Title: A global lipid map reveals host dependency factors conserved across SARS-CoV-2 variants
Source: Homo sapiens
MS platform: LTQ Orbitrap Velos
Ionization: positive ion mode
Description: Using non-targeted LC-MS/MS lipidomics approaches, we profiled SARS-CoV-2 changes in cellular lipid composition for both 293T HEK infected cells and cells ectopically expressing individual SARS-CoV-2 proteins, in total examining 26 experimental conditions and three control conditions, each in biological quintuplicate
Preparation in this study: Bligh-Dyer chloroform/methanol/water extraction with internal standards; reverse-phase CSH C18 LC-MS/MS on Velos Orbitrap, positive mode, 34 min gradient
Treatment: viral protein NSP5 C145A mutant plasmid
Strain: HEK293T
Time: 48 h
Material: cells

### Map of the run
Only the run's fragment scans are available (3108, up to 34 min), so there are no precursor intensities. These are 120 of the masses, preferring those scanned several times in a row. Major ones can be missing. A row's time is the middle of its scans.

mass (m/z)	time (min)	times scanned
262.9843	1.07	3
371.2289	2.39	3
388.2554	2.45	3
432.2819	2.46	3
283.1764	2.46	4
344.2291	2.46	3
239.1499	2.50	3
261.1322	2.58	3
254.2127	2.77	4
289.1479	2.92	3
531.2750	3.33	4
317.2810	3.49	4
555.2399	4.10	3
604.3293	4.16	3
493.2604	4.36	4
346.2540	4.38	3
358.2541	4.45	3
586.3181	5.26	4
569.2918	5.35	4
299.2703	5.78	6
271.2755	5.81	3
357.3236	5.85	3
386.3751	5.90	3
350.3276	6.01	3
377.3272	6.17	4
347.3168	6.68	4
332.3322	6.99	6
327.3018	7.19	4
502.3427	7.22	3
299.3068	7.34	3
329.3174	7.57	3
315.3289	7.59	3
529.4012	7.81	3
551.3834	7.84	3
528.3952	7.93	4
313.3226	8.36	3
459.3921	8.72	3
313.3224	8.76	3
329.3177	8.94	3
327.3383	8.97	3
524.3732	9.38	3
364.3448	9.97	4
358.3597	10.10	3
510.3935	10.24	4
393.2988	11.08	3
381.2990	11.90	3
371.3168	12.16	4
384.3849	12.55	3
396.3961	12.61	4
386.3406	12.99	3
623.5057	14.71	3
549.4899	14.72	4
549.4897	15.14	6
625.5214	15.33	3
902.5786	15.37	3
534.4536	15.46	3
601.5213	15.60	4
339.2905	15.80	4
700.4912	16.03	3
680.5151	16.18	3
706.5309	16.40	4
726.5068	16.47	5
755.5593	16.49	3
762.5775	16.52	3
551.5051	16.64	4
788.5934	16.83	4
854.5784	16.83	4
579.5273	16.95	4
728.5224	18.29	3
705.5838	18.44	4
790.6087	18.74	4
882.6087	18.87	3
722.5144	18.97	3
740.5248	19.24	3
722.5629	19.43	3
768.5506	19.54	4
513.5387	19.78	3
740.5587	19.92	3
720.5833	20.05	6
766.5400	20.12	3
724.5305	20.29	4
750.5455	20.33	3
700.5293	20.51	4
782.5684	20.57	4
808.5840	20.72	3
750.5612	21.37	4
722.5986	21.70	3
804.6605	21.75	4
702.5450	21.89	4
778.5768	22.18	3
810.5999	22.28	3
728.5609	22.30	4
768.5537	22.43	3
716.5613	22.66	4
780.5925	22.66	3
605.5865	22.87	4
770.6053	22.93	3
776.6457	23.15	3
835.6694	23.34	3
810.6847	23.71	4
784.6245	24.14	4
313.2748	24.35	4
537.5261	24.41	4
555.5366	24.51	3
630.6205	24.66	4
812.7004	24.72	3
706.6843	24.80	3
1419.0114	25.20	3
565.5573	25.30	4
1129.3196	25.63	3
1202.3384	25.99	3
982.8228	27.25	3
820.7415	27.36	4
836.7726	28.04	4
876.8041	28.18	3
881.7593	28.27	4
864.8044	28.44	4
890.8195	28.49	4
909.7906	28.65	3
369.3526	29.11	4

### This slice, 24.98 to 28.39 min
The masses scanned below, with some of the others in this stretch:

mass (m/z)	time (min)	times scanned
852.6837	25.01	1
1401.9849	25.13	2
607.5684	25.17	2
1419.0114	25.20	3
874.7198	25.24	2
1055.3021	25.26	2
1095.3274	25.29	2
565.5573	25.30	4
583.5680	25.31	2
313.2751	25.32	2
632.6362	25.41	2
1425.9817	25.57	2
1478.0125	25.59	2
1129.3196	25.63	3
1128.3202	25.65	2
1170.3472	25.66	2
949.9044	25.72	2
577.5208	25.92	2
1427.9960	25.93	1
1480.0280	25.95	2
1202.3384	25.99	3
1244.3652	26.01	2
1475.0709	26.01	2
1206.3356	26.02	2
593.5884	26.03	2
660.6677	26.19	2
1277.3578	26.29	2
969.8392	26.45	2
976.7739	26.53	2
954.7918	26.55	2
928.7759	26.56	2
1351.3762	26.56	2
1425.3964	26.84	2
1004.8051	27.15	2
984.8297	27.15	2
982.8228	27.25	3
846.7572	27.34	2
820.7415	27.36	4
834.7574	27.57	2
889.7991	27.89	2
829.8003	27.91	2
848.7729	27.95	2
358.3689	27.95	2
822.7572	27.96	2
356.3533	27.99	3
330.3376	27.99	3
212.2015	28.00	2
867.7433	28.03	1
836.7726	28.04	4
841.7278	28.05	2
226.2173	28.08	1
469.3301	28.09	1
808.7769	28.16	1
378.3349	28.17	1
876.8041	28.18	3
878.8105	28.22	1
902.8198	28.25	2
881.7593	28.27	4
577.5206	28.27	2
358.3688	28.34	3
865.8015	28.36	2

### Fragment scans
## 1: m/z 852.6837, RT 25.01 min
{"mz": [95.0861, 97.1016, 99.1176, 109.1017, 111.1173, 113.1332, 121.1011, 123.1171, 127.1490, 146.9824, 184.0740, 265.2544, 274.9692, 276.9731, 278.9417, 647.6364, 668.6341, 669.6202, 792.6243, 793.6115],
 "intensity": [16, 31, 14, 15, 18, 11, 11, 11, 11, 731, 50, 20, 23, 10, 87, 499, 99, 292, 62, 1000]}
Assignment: C48H96NNaO7P+; most likely C48H96NO7P as [M+Na]+. No structure assigned. Class: Glycerophospholipids.
Fragment ions: 146.9824 C2H5NaO4P+ | 647.6364 C43H83O3+ | 668.6341 C43H83NNaO2+ | 793.6115 C45H87NaO7P+

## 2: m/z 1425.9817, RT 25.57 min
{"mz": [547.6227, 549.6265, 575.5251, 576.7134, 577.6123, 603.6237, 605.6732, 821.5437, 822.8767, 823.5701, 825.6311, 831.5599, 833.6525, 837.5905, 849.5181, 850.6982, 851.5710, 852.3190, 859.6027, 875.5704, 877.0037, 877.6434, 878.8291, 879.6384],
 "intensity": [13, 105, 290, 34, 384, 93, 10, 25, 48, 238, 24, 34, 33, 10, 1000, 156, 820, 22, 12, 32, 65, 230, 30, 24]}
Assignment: Tentative composition C77H144NaO17P2+. A better scan would help confirm this. Some main peaks are unassigned, so the spectrum may be mixed.

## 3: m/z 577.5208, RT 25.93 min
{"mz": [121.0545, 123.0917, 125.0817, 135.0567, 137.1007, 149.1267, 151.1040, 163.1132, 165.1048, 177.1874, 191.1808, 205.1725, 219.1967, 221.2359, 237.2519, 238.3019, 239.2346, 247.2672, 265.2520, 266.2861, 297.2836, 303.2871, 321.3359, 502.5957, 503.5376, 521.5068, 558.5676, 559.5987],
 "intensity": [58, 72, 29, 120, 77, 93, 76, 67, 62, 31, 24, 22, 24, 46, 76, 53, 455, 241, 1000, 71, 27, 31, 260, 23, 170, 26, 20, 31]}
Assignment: Ion formula C37H69O4+; adduct and structure open. A better scan would help confirm this.

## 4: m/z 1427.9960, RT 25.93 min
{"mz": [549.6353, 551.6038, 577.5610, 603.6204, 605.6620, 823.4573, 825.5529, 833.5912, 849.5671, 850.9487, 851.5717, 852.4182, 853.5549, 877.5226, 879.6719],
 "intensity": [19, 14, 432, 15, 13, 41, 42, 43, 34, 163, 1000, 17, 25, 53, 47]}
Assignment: Tentative composition C77H146NaO17P2+. This ion alone may not settle the call. Some main peaks are unassigned, so the spectrum may be mixed.

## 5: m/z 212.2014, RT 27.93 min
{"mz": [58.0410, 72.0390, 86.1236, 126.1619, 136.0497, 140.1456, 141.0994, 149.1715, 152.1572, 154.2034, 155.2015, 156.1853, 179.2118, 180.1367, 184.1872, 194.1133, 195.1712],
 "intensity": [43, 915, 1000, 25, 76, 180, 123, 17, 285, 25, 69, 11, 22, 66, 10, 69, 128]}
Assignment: Tentative composition C13H26NO+. A better scan would help confirm this. Some main peaks are unassigned, so the spectrum may be mixed.

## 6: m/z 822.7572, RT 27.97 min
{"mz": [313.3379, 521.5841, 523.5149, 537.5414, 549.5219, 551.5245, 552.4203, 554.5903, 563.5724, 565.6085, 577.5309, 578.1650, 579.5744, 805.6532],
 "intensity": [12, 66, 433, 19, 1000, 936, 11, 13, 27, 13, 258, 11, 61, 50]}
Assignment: Tentative composition C51H100NO6+. A better scan would help confirm this.

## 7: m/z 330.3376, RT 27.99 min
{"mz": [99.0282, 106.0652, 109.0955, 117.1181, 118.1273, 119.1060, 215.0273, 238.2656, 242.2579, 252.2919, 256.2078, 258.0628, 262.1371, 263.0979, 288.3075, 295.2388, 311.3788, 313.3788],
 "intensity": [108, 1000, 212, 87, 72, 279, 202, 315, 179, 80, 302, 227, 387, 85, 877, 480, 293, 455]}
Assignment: Ion formula C20H44NO2+; adduct and structure open. Some main peaks are unassigned, so the spectrum may be mixed.

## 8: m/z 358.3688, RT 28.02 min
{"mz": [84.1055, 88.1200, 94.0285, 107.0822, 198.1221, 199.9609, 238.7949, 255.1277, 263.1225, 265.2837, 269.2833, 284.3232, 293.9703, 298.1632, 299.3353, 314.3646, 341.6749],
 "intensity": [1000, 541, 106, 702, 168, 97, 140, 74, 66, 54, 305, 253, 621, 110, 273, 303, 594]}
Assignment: Tentative composition C22H48NO2+. Some main peaks are unassigned, so the spectrum may be mixed.

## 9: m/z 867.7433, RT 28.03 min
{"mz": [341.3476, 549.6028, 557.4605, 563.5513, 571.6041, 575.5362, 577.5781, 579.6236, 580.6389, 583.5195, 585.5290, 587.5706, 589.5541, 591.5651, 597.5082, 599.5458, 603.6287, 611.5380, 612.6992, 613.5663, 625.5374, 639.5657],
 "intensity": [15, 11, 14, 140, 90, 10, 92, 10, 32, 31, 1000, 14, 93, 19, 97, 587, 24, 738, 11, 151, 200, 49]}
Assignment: Ion formula C54H100NaO6+; adduct and structure open. A better scan would help confirm this.

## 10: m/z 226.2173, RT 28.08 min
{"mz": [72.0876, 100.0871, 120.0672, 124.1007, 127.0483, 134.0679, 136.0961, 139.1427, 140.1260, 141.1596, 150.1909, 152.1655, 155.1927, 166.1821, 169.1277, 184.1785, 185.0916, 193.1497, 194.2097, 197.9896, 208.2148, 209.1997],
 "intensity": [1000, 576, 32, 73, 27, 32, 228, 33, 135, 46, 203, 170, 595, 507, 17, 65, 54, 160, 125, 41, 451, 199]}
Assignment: Tentative composition C14H28NO+. A better scan would help confirm this. Some main peaks are unassigned, so the spectrum may be mixed.

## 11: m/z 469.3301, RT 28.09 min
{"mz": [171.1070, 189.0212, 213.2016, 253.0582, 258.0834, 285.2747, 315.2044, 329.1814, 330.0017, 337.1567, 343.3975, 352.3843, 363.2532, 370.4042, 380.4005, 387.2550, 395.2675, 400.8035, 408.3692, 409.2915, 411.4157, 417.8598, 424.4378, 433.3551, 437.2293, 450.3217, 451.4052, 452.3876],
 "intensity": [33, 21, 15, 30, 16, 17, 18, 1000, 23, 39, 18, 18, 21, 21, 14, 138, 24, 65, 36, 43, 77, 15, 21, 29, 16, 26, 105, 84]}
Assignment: Tentative composition C28H46NaO4+. A better scan would help confirm this. Some main peaks are unassigned, so the spectrum may be mixed.

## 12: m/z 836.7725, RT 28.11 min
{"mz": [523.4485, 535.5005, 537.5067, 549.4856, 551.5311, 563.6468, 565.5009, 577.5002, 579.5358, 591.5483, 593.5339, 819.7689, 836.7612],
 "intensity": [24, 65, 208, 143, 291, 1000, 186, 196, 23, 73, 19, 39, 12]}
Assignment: Tentative composition C52H102NO6+.

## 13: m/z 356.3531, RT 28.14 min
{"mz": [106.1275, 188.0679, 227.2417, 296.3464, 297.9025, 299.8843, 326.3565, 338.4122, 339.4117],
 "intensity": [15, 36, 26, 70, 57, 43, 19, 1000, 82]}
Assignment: Tentative composition C22H46NO2+. Some main peaks are unassigned, so the spectrum may be mixed.

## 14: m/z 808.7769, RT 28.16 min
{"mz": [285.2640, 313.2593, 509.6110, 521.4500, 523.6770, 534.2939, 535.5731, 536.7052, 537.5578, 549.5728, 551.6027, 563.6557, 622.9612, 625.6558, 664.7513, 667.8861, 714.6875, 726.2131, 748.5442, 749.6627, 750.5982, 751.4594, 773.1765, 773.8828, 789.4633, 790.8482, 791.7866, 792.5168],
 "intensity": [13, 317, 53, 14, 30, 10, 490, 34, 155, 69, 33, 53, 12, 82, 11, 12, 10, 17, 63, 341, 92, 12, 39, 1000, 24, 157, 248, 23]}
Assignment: Tentative composition C51H102NO5+. Some main peaks are unassigned, so the spectrum may be mixed.

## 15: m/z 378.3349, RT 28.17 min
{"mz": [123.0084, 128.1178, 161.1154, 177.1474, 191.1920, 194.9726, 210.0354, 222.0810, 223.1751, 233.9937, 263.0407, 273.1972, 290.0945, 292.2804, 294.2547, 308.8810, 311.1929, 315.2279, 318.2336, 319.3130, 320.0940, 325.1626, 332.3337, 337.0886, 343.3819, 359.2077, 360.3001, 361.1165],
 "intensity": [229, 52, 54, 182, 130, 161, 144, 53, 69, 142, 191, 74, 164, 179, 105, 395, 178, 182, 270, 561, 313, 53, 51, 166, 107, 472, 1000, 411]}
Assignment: Ion formula C22H45NNaO2+; adduct and structure open. This ion alone may not settle the call. Some main peaks are unassigned, so the spectrum may be mixed.

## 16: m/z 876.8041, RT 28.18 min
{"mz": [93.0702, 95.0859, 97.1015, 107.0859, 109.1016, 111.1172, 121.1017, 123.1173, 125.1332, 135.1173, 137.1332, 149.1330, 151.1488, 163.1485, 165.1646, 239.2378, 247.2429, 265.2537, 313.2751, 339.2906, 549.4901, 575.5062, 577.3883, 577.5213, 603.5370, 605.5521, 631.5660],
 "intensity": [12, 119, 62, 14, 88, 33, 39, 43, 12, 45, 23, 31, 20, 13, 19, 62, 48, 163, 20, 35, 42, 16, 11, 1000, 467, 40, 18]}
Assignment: [M+NH4]+ of TG 52:2, C55H102O6 (rule-based lipid annotation). Only the total of carbons and double bonds is known.
Fragment ions: 95.0859 C7H11+ | 97.1015 C7H13+ | 109.1016 C8H13+ | 123.1173 C9H15+ | 135.1173 C10H15+ | 239.2378 C16H31O+ | 247.2429 C18H31+ | 265.2537 C18H33O+ | 549.4901 C35H65O4+ | 577.5213 C37H69O4+ | 603.5370 C39H71O4+ | 605.5521 C39H73O4+

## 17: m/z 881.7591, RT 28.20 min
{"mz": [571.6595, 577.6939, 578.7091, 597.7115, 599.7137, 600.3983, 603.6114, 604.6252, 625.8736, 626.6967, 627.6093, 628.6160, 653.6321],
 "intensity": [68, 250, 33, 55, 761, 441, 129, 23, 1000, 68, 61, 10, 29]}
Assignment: Appears at about the same time as scan 16, and together they fit one molecule, C55H102O6, as [M+NH4]+ there and [M+Na]+ here. The ion is then C55H102NaO6+.

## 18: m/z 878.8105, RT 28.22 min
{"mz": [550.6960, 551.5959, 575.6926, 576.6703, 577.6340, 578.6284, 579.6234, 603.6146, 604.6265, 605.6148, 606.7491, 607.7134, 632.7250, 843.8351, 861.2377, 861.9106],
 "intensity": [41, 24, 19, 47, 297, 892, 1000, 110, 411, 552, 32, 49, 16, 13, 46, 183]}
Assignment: Tentative composition C55H106NO6+. What was isolated is the M+2 isotope of that ion.

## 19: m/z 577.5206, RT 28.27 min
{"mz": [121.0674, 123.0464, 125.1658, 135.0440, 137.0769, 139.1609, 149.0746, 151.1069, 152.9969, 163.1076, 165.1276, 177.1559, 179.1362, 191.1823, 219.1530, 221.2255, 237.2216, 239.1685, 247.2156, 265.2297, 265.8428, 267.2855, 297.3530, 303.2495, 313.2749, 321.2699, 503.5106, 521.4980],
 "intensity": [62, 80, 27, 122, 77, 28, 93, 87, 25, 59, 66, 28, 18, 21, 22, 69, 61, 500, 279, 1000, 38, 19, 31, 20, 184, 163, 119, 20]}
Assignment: Tentative composition C37H69O4+. Some main peaks are unassigned, so the spectrum may be mixed.

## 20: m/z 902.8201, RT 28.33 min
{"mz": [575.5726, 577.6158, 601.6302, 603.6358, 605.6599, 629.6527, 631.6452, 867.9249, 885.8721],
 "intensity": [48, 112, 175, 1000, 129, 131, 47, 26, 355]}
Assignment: Ion formula C57H108NO6+; adduct and structure open. A better scan would help confirm this.

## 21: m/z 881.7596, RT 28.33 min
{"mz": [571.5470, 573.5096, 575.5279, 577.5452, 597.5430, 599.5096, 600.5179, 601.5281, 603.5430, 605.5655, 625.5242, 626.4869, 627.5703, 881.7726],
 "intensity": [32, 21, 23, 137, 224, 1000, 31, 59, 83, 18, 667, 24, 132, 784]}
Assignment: Comes out with scan 16, and the two masses fit one molecule, C55H102O6, as [M+NH4]+ there and [M+Na]+ here. That would make the ion C55H102NaO6+.

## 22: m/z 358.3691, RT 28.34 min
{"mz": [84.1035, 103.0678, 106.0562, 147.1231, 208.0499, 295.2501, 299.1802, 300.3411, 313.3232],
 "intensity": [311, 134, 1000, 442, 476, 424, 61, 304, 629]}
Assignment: Tentative composition C22H48NO2+.

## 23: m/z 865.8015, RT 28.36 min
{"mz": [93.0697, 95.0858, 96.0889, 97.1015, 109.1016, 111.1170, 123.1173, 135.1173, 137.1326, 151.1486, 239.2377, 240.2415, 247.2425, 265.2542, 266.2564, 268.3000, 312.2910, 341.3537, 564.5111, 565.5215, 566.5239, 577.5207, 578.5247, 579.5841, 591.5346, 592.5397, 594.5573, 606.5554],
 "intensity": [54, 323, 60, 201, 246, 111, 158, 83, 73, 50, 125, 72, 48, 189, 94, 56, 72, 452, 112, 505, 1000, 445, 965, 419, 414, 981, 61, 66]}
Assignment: Tentative composition C53H105N2O6+. A better scan would help confirm this.
Fragment ions: 93.0697 C7H9+ | 95.0858 C7H11+ | 97.1015 C7H13+ | 109.1016 C8H13+ | 111.1170 C8H15+ | 123.1173 C9H15+ | 135.1173 C10H15+ | 137.1326 C10H17+ | 151.1486 C11H19+ | 239.2377 C16H31O+ | 247.2425 C18H31+ | 265.2542 C18H33O+ | 268.3000 C18H38N+ | 312.2910 C19H38NO2+ | 341.3537 C21H45N2O+ | 565.5215 C36H69O4+ | 577.5207 C37H69O4+ | 579.5841 C37H75N2O2+ | 591.5346 C33H71N2O6+

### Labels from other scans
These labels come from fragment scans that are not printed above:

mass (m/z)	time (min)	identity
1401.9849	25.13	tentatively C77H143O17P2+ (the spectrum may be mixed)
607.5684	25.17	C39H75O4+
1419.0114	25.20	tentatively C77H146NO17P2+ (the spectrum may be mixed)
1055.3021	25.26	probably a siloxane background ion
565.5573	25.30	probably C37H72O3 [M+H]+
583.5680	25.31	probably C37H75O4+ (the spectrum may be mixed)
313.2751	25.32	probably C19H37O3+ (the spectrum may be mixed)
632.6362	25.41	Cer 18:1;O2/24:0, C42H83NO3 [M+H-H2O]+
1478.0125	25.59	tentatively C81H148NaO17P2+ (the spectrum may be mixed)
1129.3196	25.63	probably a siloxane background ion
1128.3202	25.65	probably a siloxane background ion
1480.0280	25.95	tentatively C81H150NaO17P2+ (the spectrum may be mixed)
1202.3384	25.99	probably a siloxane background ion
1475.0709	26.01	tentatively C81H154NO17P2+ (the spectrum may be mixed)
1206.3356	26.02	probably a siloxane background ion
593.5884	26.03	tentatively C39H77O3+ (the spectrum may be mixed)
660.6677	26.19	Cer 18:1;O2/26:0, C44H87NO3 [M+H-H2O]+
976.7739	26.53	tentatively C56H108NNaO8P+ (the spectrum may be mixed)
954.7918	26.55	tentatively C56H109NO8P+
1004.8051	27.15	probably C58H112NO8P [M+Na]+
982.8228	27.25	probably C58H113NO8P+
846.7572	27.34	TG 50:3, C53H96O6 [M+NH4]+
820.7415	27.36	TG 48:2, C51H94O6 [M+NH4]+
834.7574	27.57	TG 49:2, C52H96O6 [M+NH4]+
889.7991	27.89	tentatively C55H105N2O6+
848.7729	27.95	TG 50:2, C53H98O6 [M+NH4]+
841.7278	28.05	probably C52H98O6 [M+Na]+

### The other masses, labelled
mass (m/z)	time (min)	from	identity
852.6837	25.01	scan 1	probably C48H96NO7P [M+Na]+
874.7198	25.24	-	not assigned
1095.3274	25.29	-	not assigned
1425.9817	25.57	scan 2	tentatively C77H144NaO17P2+ (the spectrum may be mixed)
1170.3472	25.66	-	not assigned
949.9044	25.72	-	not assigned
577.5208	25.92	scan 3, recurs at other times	probably C37H69O4+ (perhaps background, or a peak's tail)
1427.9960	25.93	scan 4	tentatively C77H146NaO17P2+ (the spectrum may be mixed)
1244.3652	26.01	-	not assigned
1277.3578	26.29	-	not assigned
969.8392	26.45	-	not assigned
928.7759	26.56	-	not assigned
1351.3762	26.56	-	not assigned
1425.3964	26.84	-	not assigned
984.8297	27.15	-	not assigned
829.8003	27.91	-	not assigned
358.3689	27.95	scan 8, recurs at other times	tentatively C22H48NO2+ (the spectrum may be mixed) (perhaps background, or a peak's tail)
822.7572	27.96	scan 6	tentatively C51H100NO6+
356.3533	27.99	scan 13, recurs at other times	tentatively C22H46NO2+ (the spectrum may be mixed) (perhaps background, or a peak's tail)
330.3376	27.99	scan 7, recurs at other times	probably C20H44NO2+ (the spectrum may be mixed) (perhaps background, or a peak's tail)
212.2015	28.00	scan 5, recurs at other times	tentatively C13H26NO+ (the spectrum may be mixed) (perhaps background, or a peak's tail)
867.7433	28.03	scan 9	probably C54H100NaO6+
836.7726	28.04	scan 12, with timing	probably [M+NH4]+ of the molecule that gives 841.7278 (C52H98O6)
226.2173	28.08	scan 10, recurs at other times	tentatively C14H28NO+ (the spectrum may be mixed) (perhaps background, or a peak's tail)
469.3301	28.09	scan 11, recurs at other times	tentatively C28H46NaO4+ (the spectrum may be mixed) (perhaps background, or a peak's tail)
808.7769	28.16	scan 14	tentatively C51H102NO5+ (the spectrum may be mixed)
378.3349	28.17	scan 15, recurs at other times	probably C22H45NNaO2+ (the spectrum may be mixed) (perhaps background, or a peak's tail)
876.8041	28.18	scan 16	TG 52:2, C55H102O6 [M+NH4]+
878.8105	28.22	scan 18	perhaps an isotope peak of C55H106NO6+
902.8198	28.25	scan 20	probably C57H108NO6+
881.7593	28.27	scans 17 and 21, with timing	probably [M+Na]+ of the molecule that gives 876.8041 (TG 52:2)
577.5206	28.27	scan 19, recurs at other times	tentatively C37H69O4+ (the spectrum may be mixed) (perhaps background, or a peak's tail)
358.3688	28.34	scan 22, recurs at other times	tentatively C22H48NO2+ (perhaps background, or a peak's tail)
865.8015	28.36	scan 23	tentatively C53H105N2O6+

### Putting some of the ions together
- At 28.05 min, 2 masses probably come from one molecule, C52H98O6: 841.7278 [M+Na]+ and 836.7726 [M+NH4]+.
- At 28.18 min, 2 masses probably come from one molecule, TG 52:2 (C55H102O6): 876.8041 [M+NH4]+ and 881.7593 [M+Na]+.